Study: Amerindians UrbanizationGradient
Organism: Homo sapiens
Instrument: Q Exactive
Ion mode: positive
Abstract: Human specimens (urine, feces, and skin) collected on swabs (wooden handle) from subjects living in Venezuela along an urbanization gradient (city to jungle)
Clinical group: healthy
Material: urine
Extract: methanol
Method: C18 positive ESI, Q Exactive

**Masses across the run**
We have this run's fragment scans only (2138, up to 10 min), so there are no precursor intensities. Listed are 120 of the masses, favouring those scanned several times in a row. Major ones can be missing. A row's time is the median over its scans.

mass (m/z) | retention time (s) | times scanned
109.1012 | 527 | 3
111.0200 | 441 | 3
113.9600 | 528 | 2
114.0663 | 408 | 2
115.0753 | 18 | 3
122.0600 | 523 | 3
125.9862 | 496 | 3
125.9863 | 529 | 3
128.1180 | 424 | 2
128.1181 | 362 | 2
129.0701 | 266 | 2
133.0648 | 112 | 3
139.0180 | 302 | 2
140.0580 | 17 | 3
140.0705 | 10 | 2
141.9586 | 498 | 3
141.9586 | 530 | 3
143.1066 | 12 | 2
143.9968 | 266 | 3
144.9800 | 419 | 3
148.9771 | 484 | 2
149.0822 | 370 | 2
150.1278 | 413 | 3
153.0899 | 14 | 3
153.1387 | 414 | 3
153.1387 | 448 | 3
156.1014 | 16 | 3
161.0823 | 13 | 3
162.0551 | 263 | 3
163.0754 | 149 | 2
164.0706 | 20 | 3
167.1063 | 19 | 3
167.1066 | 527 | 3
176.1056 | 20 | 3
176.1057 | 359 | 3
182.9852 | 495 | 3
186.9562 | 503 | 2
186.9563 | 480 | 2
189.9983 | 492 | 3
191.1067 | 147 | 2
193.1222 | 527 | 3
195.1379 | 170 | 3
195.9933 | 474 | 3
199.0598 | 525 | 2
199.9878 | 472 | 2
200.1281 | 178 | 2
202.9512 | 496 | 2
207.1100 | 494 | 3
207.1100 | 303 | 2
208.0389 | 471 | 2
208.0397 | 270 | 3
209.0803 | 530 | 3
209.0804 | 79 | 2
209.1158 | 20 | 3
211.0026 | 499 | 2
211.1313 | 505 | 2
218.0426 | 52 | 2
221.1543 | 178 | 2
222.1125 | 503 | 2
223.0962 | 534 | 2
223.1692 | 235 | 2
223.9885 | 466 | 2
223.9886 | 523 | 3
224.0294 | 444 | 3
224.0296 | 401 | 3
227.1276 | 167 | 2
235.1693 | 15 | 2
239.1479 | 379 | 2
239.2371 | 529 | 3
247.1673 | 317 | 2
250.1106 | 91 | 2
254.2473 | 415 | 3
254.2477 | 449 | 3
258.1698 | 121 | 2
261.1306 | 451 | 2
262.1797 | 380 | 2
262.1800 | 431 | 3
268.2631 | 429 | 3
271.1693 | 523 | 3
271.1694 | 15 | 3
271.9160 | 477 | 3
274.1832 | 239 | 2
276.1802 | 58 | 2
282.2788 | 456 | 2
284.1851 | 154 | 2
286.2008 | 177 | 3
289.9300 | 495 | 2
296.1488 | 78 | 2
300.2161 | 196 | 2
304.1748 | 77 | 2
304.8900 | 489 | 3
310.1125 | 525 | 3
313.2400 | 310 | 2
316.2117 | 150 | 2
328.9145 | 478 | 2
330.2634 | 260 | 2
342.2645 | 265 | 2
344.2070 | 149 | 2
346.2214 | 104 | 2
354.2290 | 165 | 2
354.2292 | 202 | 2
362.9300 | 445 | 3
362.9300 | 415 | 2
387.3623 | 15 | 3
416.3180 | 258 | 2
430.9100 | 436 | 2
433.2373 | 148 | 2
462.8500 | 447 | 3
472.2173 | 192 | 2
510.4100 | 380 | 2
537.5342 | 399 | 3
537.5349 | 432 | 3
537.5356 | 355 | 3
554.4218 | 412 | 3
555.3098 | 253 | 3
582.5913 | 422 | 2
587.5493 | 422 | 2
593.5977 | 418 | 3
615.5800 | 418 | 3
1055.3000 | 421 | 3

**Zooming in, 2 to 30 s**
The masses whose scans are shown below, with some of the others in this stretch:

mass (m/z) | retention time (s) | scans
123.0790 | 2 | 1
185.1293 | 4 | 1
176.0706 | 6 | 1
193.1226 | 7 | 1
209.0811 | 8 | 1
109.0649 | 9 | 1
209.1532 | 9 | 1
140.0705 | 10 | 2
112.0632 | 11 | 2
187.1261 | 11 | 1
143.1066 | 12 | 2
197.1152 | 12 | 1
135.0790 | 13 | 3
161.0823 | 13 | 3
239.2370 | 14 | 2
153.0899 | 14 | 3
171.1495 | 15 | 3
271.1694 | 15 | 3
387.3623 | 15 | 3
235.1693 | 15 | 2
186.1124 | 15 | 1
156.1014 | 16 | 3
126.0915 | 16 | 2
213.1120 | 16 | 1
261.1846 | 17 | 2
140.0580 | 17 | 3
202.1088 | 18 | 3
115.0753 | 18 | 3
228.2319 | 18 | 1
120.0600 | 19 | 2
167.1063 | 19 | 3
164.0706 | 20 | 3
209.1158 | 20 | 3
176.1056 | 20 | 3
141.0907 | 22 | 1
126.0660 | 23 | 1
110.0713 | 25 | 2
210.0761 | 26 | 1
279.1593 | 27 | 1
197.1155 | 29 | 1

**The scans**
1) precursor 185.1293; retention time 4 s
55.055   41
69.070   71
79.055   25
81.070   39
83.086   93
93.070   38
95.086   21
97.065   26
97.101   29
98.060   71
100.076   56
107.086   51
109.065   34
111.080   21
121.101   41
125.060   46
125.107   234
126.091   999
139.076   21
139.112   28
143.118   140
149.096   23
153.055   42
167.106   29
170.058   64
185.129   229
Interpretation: Ion C9H17N2O2+, likely [M+H]+ of C9H16N2O2; structure open.
Structure candidates for C9H16N2O2 [M+H]+, most likely first: N-[3-(2-oxopyrrolidin-1-yl)propyl]acetamide, CC(=O)NCCCN1CCCC1=O, p=36%; other, p=64%
Peaks: 185.129: precursor; 143.118: C7H15N2O+; 126.091: C7H12NO+; 125.107: C7H13N2+; 125.060: C7H9O2+; 107.086: C8H11+; 100.076: C5H10NO+; 98.060: C5H8NO+; 83.086: C6H11+; 69.070: C5H9+; 55.055: C4H7+

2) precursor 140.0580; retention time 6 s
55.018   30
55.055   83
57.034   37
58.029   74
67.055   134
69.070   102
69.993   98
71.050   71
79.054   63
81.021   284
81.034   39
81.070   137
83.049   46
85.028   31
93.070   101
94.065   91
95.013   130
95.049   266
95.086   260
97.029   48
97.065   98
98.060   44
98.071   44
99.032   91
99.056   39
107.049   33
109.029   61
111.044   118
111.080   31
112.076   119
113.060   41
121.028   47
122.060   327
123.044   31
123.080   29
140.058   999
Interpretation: By mass alone: 99.056 C4H7N2O+, 95.013 C5H3O2+, 94.065 C6H8N+, 85.028 C4H5O2+, 83.049 C5H7O+, 81.034 C5H5O+, 79.054 C6H7+, 71.050 C4H7O+, 67.055 C5H7+.

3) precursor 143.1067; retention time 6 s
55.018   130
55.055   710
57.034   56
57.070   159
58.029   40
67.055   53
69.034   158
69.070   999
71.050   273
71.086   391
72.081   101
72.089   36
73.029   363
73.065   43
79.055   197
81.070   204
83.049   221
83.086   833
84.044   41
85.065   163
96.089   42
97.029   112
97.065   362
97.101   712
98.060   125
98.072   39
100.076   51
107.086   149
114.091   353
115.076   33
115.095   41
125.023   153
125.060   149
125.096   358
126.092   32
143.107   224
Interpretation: Ion C8H15O2+, likely [M+H]+ of C8H14O2; structure open.
Structure candidates for C8H14O2 [M+H]+, most likely first: CCCC1CCCC(=O)O1, p=10%; other, p=90%
Peaks: 143.107: precursor; 125.096: C8H13O+; 107.086: C8H11+; 97.101: C7H13+; 97.065: C6H9O+; 85.065: C5H9O+; 83.086: C6H11+; 83.049: C5H7O+; 81.070: C6H9+; 79.055: C6H7+; 73.065: C4H9O+; 73.029: C3H5O2+; 71.086: C5H11+; 71.050: C4H7O+; 69.070: C5H9+; 69.034: C4H5O+; 67.055: C5H7+; 57.070: C4H9+; 57.034: C3H5O+; 55.055: C4H7+; 55.018: C3H3O+

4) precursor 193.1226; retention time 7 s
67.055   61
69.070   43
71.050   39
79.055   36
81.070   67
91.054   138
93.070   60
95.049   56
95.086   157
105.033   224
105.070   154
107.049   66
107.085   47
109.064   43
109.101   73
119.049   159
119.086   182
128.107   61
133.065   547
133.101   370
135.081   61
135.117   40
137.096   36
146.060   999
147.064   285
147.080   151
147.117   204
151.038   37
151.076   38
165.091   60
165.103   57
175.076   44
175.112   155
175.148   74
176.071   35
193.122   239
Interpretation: The ion is C12H17O2+.
Structure candidates, most likely first: Jasmonic acid, CCC=CCC1C(=O)CCC1CC(=O)O as [M+H-H2O]+, p=27%; CC1(C)C2CC=C(C=CC(=O)O)C1C2 as [M+H]+, p=8%; other, p=65%
Peaks: 193.122: precursor; 175.112: C12H15O+; 165.091: C10H13O2+; 147.117: C11H15+; 147.080: C10H11O+; 135.081: C9H11O+; 133.101: C10H13+; 133.065: C9H9O+; 119.086: C9H11+; 119.049: C8H7O+; 109.101: C8H13+; 109.064: C7H9O+; 107.085: C8H11+; 107.049: C7H7O+; 105.070: C8H9+; 105.033: C7H5O+; 95.086: C7H11+; 95.049: C6H7O+; 93.070: C7H9+; 91.054: C7H7+; 81.070: C6H9+; 69.070: C5H9+; 67.055: C5H7+

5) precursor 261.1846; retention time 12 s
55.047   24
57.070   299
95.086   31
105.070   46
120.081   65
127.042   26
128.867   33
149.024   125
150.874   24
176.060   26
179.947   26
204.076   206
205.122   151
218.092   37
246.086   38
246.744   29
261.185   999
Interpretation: Mass differences fit C4H8 to 205.122. By mass alone: 105.070 C8H9+, 95.086 C7H11+, 57.070 C4H9+.

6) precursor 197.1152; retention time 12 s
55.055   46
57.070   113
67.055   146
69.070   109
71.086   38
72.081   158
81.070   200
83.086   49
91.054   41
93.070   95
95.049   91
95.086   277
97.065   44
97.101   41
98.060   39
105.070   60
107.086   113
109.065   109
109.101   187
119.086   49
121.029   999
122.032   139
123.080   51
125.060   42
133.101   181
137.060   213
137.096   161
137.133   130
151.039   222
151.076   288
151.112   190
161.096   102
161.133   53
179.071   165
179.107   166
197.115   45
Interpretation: The ion is C9H18NaO3+. Another ion of the same compound would help confirm this. Some main peaks are unassigned, so the spectrum may be mixed.

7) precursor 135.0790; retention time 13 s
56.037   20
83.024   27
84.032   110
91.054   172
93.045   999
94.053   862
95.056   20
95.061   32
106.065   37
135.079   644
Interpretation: By mass alone: 93.045 C5H5N2+, 91.054 C7H7+. Possible markers: 91.054 (benzyl or tropylium).

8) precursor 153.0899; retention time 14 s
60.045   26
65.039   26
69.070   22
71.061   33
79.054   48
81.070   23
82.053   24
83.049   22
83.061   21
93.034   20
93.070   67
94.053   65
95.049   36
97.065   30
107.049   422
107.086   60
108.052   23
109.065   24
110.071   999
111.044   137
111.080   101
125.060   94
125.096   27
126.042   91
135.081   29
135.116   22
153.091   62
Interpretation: The ion is C9H13O2+.

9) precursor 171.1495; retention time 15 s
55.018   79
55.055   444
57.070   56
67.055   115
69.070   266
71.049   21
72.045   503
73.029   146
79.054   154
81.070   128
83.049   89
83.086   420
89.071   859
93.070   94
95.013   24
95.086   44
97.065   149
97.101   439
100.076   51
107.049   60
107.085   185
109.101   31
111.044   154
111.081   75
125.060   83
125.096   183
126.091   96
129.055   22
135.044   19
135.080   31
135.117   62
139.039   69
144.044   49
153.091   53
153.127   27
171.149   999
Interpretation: Ion C9H19N2O+, likely [M+H]+ of C9H18N2O; structure open.
Peaks: 171.149: precursor; 126.091: C7H12NO+; 125.096: C8H13O+; 111.081: C7H11O+; 107.085: C8H11+; 100.076: C5H10NO+; 97.101: C7H13+; 97.065: C6H9O+; 95.086: C7H11+; 93.070: C7H9+; 89.071: C3H9N2O+; 83.086: C6H11+; 83.049: C5H7O+; 81.070: C6H9+; 79.054: C6H7+; 72.045: C3H6NO+; 69.070: C5H9+; 67.055: C5H7+; 57.070: C4H9+; 55.055: C4H7+; 55.018: C3H3O+

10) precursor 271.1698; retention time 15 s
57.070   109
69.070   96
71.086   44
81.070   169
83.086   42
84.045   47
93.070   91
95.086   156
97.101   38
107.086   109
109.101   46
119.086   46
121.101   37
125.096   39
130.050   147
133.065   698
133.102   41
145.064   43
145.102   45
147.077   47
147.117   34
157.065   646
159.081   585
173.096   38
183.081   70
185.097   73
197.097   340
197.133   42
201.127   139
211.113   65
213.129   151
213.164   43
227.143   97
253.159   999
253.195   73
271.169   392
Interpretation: Likely Estrone, CC12CCC3c4ccc(O)cc4CCC3C1CCC2=O or a close isomer (C18H22O2, [M+H]+). Likely class: Steroids and steroid derivatives.
Structure candidates for C18H22O2 [M+H]+, most likely first: Estrone, CC12CCC3c4ccc(O)cc4CCC3C1CCC2=O, p=26%; CC12CCC(=O)C1C1CCc3cc(O)ccc3C1CC2, p=5%; CC12CCC3c4ccc(O)cc4CCC3C1CC(=O)C2, p=3%; CC12CCC3c4ccc(O)cc4CCC3C1CC1OC12, p=3%; other, p=63%
Peaks: 271.169: precursor; 253.159: C18H21O+; 227.143: C16H19O+; 213.164: C16H21+; 211.113: C15H15O+; 201.127: C14H17O+; 197.133: C15H17+; 197.097: C14H13O+; 185.097: C13H13O+; 183.081: C13H11O+; 159.081: C11H11O+; 157.065: C11H9O+; 145.102: C11H13+; 145.064: C10H9O+; 133.102: C10H13+; 133.065: C9H9O+; 119.086: C9H11+; 109.101: C8H13+; 107.086: C8H11+; 95.086: C7H11+; 93.070: C7H9+; 83.086: C6H11+; 81.070: C6H9+; 71.086: C5H11+; 69.070: C5H9+; 57.070: C4H9+

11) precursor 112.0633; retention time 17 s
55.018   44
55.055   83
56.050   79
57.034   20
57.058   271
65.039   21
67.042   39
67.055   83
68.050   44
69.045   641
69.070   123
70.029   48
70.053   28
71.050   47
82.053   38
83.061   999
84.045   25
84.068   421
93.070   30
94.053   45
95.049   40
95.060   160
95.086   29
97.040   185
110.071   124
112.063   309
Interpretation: Mass differences fit CO to 84.068. By mass alone: 97.040 C4H5N2O+, 95.060 C5H7N2+, 83.061 C4H7N2+, 69.045 C3H5N2+, 67.055 C5H7+, 56.050 C3H6N+, 55.055 C4H7+.

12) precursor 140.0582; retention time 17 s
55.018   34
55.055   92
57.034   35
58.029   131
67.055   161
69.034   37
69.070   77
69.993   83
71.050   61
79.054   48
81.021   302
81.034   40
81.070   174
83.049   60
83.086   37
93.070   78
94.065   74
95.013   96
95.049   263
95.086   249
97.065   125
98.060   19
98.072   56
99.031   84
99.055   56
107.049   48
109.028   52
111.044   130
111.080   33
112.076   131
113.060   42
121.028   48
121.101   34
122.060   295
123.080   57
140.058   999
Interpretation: By mass alone: 99.055 C4H7N2O+, 95.013 C5H3O2+, 94.065 C6H8N+, 83.049 C5H7O+, 79.054 C6H7+, 71.050 C4H7O+, 69.034 C4H5O+, 67.055 C5H7+.

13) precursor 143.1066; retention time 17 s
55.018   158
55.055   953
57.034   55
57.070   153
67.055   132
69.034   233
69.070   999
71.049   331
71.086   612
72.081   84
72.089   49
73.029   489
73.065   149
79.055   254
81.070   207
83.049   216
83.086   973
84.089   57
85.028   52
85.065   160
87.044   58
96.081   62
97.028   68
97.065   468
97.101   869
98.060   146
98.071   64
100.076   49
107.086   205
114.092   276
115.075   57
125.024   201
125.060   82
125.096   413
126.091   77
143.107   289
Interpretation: Ion C8H15O2+, likely [M+H]+ of C8H14O2; structure open.
Structure candidates for C8H14O2 [M+H]+, most likely first: CCCC1CCCC(=O)O1, p=10%; other, p=90%
Peaks: 143.107: precursor; 125.096: C8H13O+; 115.075: C6H11O2+; 107.086: C8H11+; 97.101: C7H13+; 97.065: C6H9O+; 87.044: C4H7O2+; 85.065: C5H9O+; 85.028: C4H5O2+; 83.086: C6H11+; 83.049: C5H7O+; 81.070: C6H9+; 79.055: C6H7+; 73.065: C4H9O+; 73.029: C3H5O2+; 71.086: C5H11+; 71.049: C4H7O+; 69.070: C5H9+; 69.034: C4H5O+; 67.055: C5H7+; 57.070: C4H9+; 57.034: C3H5O+; 55.055: C4H7+; 55.018: C3H3O+

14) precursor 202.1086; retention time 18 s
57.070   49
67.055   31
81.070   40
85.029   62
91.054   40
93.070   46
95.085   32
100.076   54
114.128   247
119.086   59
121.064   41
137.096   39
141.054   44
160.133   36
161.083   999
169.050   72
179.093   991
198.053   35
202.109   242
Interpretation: The ion is C10H12N5+.

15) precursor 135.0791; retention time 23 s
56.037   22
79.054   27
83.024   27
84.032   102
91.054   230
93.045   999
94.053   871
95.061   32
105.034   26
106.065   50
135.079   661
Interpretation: By mass alone: 106.065 C7H8N+, 93.045 C5H5N2+, 91.054 C7H7+. Possible markers: 91.054 (benzyl or tropylium).

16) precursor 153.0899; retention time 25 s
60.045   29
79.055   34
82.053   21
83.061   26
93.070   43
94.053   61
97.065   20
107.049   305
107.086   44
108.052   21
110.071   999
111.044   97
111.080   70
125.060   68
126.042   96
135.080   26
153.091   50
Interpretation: The ion is C9H13O2+.

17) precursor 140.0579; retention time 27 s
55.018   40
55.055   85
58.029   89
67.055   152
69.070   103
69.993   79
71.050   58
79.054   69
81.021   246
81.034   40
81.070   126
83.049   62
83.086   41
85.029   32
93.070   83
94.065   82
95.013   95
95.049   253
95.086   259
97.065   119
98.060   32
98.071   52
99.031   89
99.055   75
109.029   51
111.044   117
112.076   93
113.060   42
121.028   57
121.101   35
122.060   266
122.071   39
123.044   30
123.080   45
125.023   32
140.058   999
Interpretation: By mass alone: 99.055 C4H7N2O+, 95.013 C5H3O2+, 94.065 C6H8N+, 85.029 C4H5O2+, 83.049 C5H7O+, 71.050 C4H7O+, 67.055 C5H7+.

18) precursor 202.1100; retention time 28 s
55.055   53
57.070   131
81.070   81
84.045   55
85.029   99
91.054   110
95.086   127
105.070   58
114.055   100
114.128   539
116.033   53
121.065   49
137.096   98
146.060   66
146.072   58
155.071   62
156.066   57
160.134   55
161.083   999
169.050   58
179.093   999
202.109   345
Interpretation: The ion is C10H12N5+. This scan alone may not settle the call.

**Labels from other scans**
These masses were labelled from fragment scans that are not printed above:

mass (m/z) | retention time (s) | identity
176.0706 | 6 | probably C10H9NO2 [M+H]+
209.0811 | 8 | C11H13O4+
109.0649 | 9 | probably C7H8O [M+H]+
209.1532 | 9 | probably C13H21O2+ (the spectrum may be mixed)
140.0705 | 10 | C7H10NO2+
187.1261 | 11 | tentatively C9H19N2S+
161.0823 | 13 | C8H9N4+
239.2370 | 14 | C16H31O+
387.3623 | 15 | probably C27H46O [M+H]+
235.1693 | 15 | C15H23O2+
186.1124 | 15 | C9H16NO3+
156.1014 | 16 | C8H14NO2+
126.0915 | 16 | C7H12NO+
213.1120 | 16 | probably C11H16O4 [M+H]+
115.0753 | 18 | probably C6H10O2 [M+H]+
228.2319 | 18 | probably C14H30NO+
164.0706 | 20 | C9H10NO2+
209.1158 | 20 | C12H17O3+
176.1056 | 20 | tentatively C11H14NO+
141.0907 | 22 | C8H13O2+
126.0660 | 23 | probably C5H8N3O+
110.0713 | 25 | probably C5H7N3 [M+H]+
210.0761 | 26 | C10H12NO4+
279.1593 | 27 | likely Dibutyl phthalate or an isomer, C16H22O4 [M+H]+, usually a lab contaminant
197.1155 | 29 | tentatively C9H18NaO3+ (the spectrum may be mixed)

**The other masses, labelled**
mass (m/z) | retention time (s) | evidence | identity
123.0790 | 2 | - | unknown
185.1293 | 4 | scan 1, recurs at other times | probably C9H16N2O2 [M+H]+ (perhaps background, or a peak's tail)
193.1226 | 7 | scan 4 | C12H17O2+
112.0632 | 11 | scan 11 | unknown
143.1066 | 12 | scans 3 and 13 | probably C8H14O2 [M+H]+
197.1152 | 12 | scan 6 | probably C9H18NaO3+ (the spectrum may be mixed)
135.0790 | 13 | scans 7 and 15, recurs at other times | unknown (perhaps background, or a peak's tail)
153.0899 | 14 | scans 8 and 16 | probably C9H13O2+
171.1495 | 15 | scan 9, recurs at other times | probably C9H18N2O [M+H]+ (perhaps background, or a peak's tail)
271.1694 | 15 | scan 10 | likely Estrone or an isomer, C18H22O2 [M+H]+
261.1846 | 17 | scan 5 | unknown
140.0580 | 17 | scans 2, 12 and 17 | unknown
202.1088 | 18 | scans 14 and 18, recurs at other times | probably C10H12N5+ (perhaps background, or a peak's tail)
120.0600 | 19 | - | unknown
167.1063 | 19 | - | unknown